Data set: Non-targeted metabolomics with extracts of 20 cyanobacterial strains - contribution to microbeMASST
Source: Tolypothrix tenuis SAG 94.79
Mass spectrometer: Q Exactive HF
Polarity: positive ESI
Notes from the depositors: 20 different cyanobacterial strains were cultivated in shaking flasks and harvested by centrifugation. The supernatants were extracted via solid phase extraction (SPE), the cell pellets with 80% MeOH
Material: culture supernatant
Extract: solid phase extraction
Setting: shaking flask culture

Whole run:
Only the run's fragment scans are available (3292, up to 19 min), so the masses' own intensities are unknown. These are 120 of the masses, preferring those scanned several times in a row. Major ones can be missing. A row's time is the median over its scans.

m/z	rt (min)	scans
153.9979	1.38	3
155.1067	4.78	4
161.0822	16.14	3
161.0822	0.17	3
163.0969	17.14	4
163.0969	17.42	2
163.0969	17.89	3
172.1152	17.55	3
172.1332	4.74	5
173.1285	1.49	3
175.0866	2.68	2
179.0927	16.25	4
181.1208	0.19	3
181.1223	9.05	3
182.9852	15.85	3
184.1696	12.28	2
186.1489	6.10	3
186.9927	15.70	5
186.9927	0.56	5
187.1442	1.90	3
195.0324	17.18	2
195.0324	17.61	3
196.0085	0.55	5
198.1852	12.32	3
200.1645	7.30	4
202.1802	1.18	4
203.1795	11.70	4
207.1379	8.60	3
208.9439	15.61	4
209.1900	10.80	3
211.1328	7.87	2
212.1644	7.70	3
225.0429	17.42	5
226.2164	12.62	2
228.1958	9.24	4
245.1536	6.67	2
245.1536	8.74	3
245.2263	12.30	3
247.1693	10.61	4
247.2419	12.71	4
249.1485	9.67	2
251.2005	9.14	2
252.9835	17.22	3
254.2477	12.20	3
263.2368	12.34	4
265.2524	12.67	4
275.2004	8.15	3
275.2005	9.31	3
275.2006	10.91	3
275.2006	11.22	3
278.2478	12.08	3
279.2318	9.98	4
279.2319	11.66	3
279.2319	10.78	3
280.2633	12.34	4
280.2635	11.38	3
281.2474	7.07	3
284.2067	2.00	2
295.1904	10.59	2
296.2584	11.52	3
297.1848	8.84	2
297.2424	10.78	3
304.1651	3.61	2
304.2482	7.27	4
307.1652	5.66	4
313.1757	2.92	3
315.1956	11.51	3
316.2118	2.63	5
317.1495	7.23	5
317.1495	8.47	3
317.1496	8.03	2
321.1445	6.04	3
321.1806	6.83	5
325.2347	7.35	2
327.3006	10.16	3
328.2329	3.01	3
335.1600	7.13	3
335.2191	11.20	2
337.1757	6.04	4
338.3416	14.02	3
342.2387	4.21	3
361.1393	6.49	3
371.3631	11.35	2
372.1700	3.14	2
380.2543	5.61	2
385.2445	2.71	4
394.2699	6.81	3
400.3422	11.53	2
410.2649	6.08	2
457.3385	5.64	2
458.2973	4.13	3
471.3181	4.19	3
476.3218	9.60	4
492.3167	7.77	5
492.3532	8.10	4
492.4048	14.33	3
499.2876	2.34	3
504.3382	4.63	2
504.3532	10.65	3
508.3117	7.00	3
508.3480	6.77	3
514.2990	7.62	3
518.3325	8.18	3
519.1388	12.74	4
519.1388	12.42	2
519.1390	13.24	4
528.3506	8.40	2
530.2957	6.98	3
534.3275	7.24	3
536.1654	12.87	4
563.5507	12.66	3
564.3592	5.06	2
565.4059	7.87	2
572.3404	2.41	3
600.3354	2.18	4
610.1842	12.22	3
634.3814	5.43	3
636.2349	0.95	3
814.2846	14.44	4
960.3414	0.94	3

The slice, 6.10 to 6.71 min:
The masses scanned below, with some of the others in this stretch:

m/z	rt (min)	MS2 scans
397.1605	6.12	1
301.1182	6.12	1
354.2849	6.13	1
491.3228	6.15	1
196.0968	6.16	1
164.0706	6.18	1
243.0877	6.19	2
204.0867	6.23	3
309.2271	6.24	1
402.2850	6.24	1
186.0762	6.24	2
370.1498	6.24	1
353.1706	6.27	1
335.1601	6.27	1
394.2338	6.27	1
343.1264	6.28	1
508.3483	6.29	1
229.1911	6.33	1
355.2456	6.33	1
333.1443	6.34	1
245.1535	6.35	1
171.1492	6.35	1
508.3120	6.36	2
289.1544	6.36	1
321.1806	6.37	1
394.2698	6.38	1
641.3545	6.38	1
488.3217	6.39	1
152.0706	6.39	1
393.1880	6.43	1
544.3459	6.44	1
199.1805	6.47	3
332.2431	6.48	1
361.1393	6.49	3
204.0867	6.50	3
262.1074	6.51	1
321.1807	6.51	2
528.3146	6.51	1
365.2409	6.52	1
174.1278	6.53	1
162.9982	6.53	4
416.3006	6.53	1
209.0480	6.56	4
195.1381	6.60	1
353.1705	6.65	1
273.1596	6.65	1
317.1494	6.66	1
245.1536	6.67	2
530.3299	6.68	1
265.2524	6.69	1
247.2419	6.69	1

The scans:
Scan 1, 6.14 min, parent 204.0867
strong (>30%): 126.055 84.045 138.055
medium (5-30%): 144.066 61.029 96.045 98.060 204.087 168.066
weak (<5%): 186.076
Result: Composition C8H14NO5+; not identified further.

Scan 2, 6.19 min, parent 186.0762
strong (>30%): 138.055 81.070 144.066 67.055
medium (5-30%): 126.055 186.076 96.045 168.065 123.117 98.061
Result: Composition C8H12NO4+; not identified further.

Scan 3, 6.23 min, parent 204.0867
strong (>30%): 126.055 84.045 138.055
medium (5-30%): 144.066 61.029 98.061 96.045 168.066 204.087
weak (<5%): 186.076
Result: Composition C8H14NO5+; not identified further. Likely class: Organooxygen compounds.

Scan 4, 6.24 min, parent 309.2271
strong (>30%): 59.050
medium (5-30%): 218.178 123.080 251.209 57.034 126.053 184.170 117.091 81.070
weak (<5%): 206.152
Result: Tentatively PPG (5), CC(O)COC(C)COC(C)COC(C)COC(C)CO (C15H32O6, [M+H]+).
Possible structures for C15H32O6 [M+H]+ (probability):
- PPG (5), CC(O)COC(C)COC(C)COC(C)COC(C)CO, p=0.61
- CC(O)COC(C)COCC(C)OCC(C)OCC(C)O, p=0.07
- something else, p=0.32

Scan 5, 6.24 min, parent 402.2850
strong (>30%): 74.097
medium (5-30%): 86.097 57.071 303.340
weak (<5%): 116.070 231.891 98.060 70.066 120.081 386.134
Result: Composition C21H40NO6+; not identified further.

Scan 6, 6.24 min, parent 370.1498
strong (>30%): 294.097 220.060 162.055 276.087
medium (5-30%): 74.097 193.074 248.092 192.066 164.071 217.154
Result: Ion formula probably C17H24NO8+.

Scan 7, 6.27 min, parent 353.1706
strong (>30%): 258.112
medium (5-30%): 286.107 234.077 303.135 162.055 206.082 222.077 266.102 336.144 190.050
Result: Composition C17H25N2O6+; not identified further.

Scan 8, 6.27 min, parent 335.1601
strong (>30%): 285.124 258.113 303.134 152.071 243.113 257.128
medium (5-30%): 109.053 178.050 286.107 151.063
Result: Likely formula C17H22N2O5 ([M+H]+, ion C17H23N2O5+).

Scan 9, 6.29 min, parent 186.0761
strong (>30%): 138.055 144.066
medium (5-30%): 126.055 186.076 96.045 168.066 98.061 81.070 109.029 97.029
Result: Composition C8H12NO4+; not identified further.

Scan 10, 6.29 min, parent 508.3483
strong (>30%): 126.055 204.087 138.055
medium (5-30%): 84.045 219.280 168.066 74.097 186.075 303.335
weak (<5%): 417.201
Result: By mass alone: 168.066 C8H10NO3+, 138.055 C7H8NO2+, 126.055 C6H8NO2+, 84.045 C4H6NO+. Often a marker: 84.045 (glutamate or glutamine fragment); isomers are possible.

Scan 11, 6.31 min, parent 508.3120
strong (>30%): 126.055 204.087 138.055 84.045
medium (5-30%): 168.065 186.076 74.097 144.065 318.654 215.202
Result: By mass alone: 138.055 C7H8NO2+, 126.055 C6H8NO2+, 84.045 C4H6NO+, 74.097 C4H12N+. Often a marker: 84.045 (glutamate or glutamine fragment); isomers are possible.

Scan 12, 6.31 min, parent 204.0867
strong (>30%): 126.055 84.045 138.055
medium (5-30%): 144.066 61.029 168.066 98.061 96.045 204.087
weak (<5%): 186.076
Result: Composition C8H14NO5+; not identified further.

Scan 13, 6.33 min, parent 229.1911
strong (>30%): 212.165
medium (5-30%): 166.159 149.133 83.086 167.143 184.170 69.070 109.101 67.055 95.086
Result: Likely formula C12H21NO2 ([M+NH4]+, ion C12H25N2O2+).

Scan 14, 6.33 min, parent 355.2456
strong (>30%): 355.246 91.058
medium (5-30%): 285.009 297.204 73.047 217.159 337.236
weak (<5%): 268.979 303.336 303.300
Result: Likely siloxane background ion.

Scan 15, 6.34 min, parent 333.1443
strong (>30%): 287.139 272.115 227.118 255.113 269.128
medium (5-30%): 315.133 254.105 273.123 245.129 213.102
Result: Likely formula C17H20N2O5 ([M+H]+, ion C17H21N2O5+).

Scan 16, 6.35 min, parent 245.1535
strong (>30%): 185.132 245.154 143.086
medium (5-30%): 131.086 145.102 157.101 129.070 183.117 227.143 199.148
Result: Composition C16H21O2+; not identified further.

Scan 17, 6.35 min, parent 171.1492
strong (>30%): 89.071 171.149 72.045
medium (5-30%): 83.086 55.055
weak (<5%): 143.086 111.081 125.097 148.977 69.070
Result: Likely formula C9H18N2O ([M+H]+, ion C9H19N2O+).
Possible structures for C9H18N2O [M+H]+ (probability):
- 3-Cyclohexyl-1,1-dimethylurea, CN(C)C(=O)NC1CCCCC1, p=0.28
- something else, p=0.72

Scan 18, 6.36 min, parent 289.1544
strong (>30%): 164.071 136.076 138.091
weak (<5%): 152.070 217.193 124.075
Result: Composition C16H21N2O3+; not identified further.

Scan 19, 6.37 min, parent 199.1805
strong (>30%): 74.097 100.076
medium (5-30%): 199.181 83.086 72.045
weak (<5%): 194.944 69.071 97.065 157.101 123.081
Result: Likely formula C11H22N2O ([M+H]+, ion C11H23N2O+).
Possible structures for C11H22N2O [M+H]+ (probability):
- 3-cyclohexyl-1,1-diethylurea, CCN(CC)C(=O)NC1CCCCC1, p=0.20
- something else, p=0.80

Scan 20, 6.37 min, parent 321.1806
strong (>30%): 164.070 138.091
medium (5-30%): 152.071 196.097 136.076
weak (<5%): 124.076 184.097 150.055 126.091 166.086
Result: By mass alone: 152.071 C8H10NO2+, 138.091 C8H12NO+, 136.076 C8H10NO+.

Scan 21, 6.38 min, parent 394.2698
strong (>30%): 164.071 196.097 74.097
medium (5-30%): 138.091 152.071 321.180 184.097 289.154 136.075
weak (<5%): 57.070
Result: Level 4: C21H35N3O4 | [M+H]+.

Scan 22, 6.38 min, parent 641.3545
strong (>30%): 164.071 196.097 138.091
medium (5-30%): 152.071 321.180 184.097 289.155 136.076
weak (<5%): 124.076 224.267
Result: By mass alone: 152.071 C8H10NO2+, 138.091 C8H12NO+, 136.076 C8H10NO+.

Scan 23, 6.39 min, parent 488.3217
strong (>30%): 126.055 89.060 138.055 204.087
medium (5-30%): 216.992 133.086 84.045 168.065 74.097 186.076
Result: By mass alone: 138.055 C7H8NO2+, 126.055 C6H8NO2+, 89.060 C4H9O2+, 84.045 C4H6NO+, 74.097 C4H12N+. Often a marker: 89.060 (polyethylene glycol unit), 84.045 (glutamate or glutamine fragment); isomers are possible.

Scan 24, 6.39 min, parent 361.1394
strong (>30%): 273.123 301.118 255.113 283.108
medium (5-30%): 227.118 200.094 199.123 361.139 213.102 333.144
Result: Likely formula C18H20N2O6 ([M+H]+, ion C18H21N2O6+).
Possible structures for C18H20N2O6 [M+H]+ (probability):
- CC1=C(CCC(=O)O)C(=Cc2[nH]c(C=O)c(C)c2CCC(=O)O)NC1=O (in silico), p=0.09
- Cc1c(-c2[nH]c(C=O)c(CCC(=O)O)c2C)[nH]c(C=O)c1CCC(=O)O (in silico), p=0.03
- Cc1c(C=O)[nH]c(-c2[nH]c(C=O)c(C)c2CCC(=O)O)c1CCC(=O)O (in silico), p=0.03
- something else, p=0.85

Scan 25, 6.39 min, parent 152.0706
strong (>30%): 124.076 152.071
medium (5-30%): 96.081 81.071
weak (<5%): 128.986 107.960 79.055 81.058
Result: Composition C8H10NO2+; not identified further.

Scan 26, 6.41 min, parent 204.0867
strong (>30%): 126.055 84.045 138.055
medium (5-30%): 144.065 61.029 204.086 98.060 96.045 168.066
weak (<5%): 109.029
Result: Composition C8H14NO5+; not identified further.

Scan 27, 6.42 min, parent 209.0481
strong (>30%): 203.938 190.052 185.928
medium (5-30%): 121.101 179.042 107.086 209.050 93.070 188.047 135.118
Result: Likely inorganic or metal-containing ion. A better scan would help confirm this.

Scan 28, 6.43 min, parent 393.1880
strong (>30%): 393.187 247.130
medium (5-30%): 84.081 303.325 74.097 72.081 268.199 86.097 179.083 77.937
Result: Precursor loses C6H10O4 to 247.130. By mass alone: 86.097 C5H12N+, 84.081 C5H10N+, 74.097 C4H12N+, 72.081 C4H10N+. Often a marker: 84.081 (lysine or pipecolate immonium); isomers are possible.

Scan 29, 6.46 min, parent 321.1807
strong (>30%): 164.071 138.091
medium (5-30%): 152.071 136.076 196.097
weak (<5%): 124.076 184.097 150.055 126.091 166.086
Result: Ion C17H25N2O4+; neutral C17H24N2O4, RDBE 7; structure open.

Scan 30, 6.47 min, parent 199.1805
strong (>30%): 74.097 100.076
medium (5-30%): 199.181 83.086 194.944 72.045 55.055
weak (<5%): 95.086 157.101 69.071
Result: Likely formula C11H22N2O ([M+H]+, ion C11H23N2O+). Likely class: Organic carbonic acids and derivatives.
Possible structures for C11H22N2O [M+H]+ (probability):
- 3-cyclohexyl-1,1-diethylurea, CCN(CC)C(=O)NC1CCCCC1, p=0.20
- something else, p=0.80

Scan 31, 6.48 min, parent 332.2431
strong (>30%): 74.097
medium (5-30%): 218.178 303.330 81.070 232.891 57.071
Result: Ion formula probably C17H34NO5+.

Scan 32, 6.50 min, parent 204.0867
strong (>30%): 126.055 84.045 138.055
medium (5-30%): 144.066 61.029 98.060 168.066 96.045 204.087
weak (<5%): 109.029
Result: Neutral formula C8H15NO6 ([M+H-H2O]+); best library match N-acetylglucosamine, SMILES CC(O)=NC1C(O)OC(CO)C(O)C1O.

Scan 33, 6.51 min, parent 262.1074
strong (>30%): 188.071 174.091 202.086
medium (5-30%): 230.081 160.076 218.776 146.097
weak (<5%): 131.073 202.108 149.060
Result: Likely formula C14H15NO4 ([M+H]+, ion C14H16NO4+).

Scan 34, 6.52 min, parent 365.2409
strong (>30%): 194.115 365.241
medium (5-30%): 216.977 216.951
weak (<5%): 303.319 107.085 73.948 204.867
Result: Ion formula probably C18H34N2NaO4+.

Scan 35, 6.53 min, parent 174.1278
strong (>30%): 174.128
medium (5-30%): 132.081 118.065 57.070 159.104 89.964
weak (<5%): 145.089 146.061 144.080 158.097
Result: Tentatively 2,2,4-Trimethyl-1,2-dihydroquinoline, CC1=CC(C)(C)Nc2ccccc21 (C12H15N, [M+H]+).
Possible structures for C12H15N [M+H]+ (probability):
- 2,2,4-Trimethyl-1,2-dihydroquinoline, CC1=CC(C)(C)Nc2ccccc21, p=0.58
- 3-tert-butyl-1H-indole, CC(C)(C)c1c[nH]c2ccccc12, p=0.06
- 2-tert-butyl-3H-indole, CC(C)(C)C1=Nc2ccccc2C1, p=0.04
- something else, p=0.32

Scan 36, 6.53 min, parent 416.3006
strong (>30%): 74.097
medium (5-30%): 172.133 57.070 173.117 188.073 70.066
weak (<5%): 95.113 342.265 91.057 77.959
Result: Composition C22H42NO6+; not identified further.

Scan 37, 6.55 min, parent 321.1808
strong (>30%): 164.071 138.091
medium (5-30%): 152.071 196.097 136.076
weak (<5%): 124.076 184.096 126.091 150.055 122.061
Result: Formula only (level 4): C17H24N2O4, [M+H]+.

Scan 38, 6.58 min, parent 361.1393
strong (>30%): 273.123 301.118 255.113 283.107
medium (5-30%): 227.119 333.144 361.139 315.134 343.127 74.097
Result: Likely formula C18H20N2O6 ([M+H]+, ion C18H21N2O6+).
Possible structures for C18H20N2O6 [M+H]+ (probability):
- CC1=C(CCC(=O)O)C(=Cc2[nH]c(C=O)c(C)c2CCC(=O)O)NC1=O (in silico), p=0.09
- Cc1c(-c2[nH]c(C=O)c(CCC(=O)O)c2C)[nH]c(C=O)c1CCC(=O)O (in silico), p=0.03
- Cc1c(C=O)[nH]c(-c2[nH]c(C=O)c(C)c2CCC(=O)O)c1CCC(=O)O (in silico), p=0.03
- something else, p=0.85

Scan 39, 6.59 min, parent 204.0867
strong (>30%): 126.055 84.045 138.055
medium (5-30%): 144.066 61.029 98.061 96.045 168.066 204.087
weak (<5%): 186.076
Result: C8H15NO6, seen as [M+H-H2O]+. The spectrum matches N-acetylglucosamine, CC(O)=NC1C(O)OC(CO)C(O)C1O (MSI level 2).

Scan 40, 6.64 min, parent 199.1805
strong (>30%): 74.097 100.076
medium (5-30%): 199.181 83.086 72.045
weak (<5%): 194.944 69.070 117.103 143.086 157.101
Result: Likely formula C11H22N2O ([M+H]+, ion C11H23N2O+).
Possible structures for C11H22N2O [M+H]+ (probability):
- 3-cyclohexyl-1,1-diethylurea, CCN(CC)C(=O)NC1CCCCC1, p=0.20
- something else, p=0.80

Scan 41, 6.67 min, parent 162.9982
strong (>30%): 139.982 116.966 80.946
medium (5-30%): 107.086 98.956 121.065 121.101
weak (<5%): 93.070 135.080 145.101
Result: Likely inorganic or metal-containing ion.

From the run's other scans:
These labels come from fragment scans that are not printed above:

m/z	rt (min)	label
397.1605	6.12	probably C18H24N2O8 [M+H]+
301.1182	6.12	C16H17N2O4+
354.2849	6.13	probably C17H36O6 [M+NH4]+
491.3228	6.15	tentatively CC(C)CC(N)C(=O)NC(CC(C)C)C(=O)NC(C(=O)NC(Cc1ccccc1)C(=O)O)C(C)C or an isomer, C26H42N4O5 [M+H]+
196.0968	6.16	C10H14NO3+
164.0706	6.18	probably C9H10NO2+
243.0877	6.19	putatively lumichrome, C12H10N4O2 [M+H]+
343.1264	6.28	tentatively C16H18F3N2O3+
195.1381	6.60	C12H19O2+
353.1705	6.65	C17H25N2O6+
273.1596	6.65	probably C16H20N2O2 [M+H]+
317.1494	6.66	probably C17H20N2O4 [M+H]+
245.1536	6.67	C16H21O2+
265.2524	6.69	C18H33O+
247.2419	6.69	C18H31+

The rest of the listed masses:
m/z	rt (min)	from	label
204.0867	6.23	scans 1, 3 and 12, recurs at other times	C8H14NO5+ (perhaps background, or a peak's tail)
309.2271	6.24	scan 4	tentatively PPG (5), C15H32O6 [M+H]+, usually a lab contaminant
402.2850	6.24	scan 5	C21H40NO6+
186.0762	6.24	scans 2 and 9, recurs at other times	C8H12NO4+ (perhaps background, or a peak's tail)
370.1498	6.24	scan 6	tentatively C17H24NO8+
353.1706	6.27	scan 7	C17H25N2O6+
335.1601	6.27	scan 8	probably C17H22N2O5 [M+H]+
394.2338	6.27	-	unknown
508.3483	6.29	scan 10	unknown
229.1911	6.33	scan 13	probably C12H21NO2 [M+NH4]+
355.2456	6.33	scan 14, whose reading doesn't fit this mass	unknown
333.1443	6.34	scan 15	probably C17H20N2O5 [M+H]+
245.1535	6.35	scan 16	C16H21O2+
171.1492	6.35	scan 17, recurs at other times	probably C9H18N2O [M+H]+ (perhaps background, or a peak's tail)
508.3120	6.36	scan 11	unknown
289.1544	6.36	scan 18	C16H21N2O3+
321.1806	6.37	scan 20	unknown
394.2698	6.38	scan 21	probably C21H35N3O4 [M+H]+
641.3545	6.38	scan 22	unknown
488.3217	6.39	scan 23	unknown
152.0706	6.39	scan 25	C8H10NO2+
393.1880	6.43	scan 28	unknown
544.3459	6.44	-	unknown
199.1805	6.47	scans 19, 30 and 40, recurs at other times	probably C11H22N2O [M+H]+ (perhaps background, or a peak's tail)
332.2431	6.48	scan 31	tentatively C17H34NO5+
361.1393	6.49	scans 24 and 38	probably C18H20N2O6 [M+H]+
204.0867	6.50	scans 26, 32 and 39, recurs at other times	putatively N-acetylglucosamine, C8H15NO6 [M+H-H2O]+ (perhaps background, or a peak's tail)
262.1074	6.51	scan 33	probably C14H15NO4 [M+H]+
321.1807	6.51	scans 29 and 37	probably C17H24N2O4 [M+H]+
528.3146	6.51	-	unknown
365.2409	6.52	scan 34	tentatively C18H34N2NaO4+
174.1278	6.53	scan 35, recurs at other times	tentatively 2,2,4-Trimethyl-1,2-dihydroquinoline, C12H15N [M+H]+, usually a lab contaminant (perhaps background, or a peak's tail)
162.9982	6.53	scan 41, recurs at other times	probably an inorganic or metal-containing ion (perhaps background, or a peak's tail)
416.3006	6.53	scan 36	C22H42NO6+
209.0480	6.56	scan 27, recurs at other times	probably an inorganic or metal-containing ion (perhaps background, or a peak's tail)
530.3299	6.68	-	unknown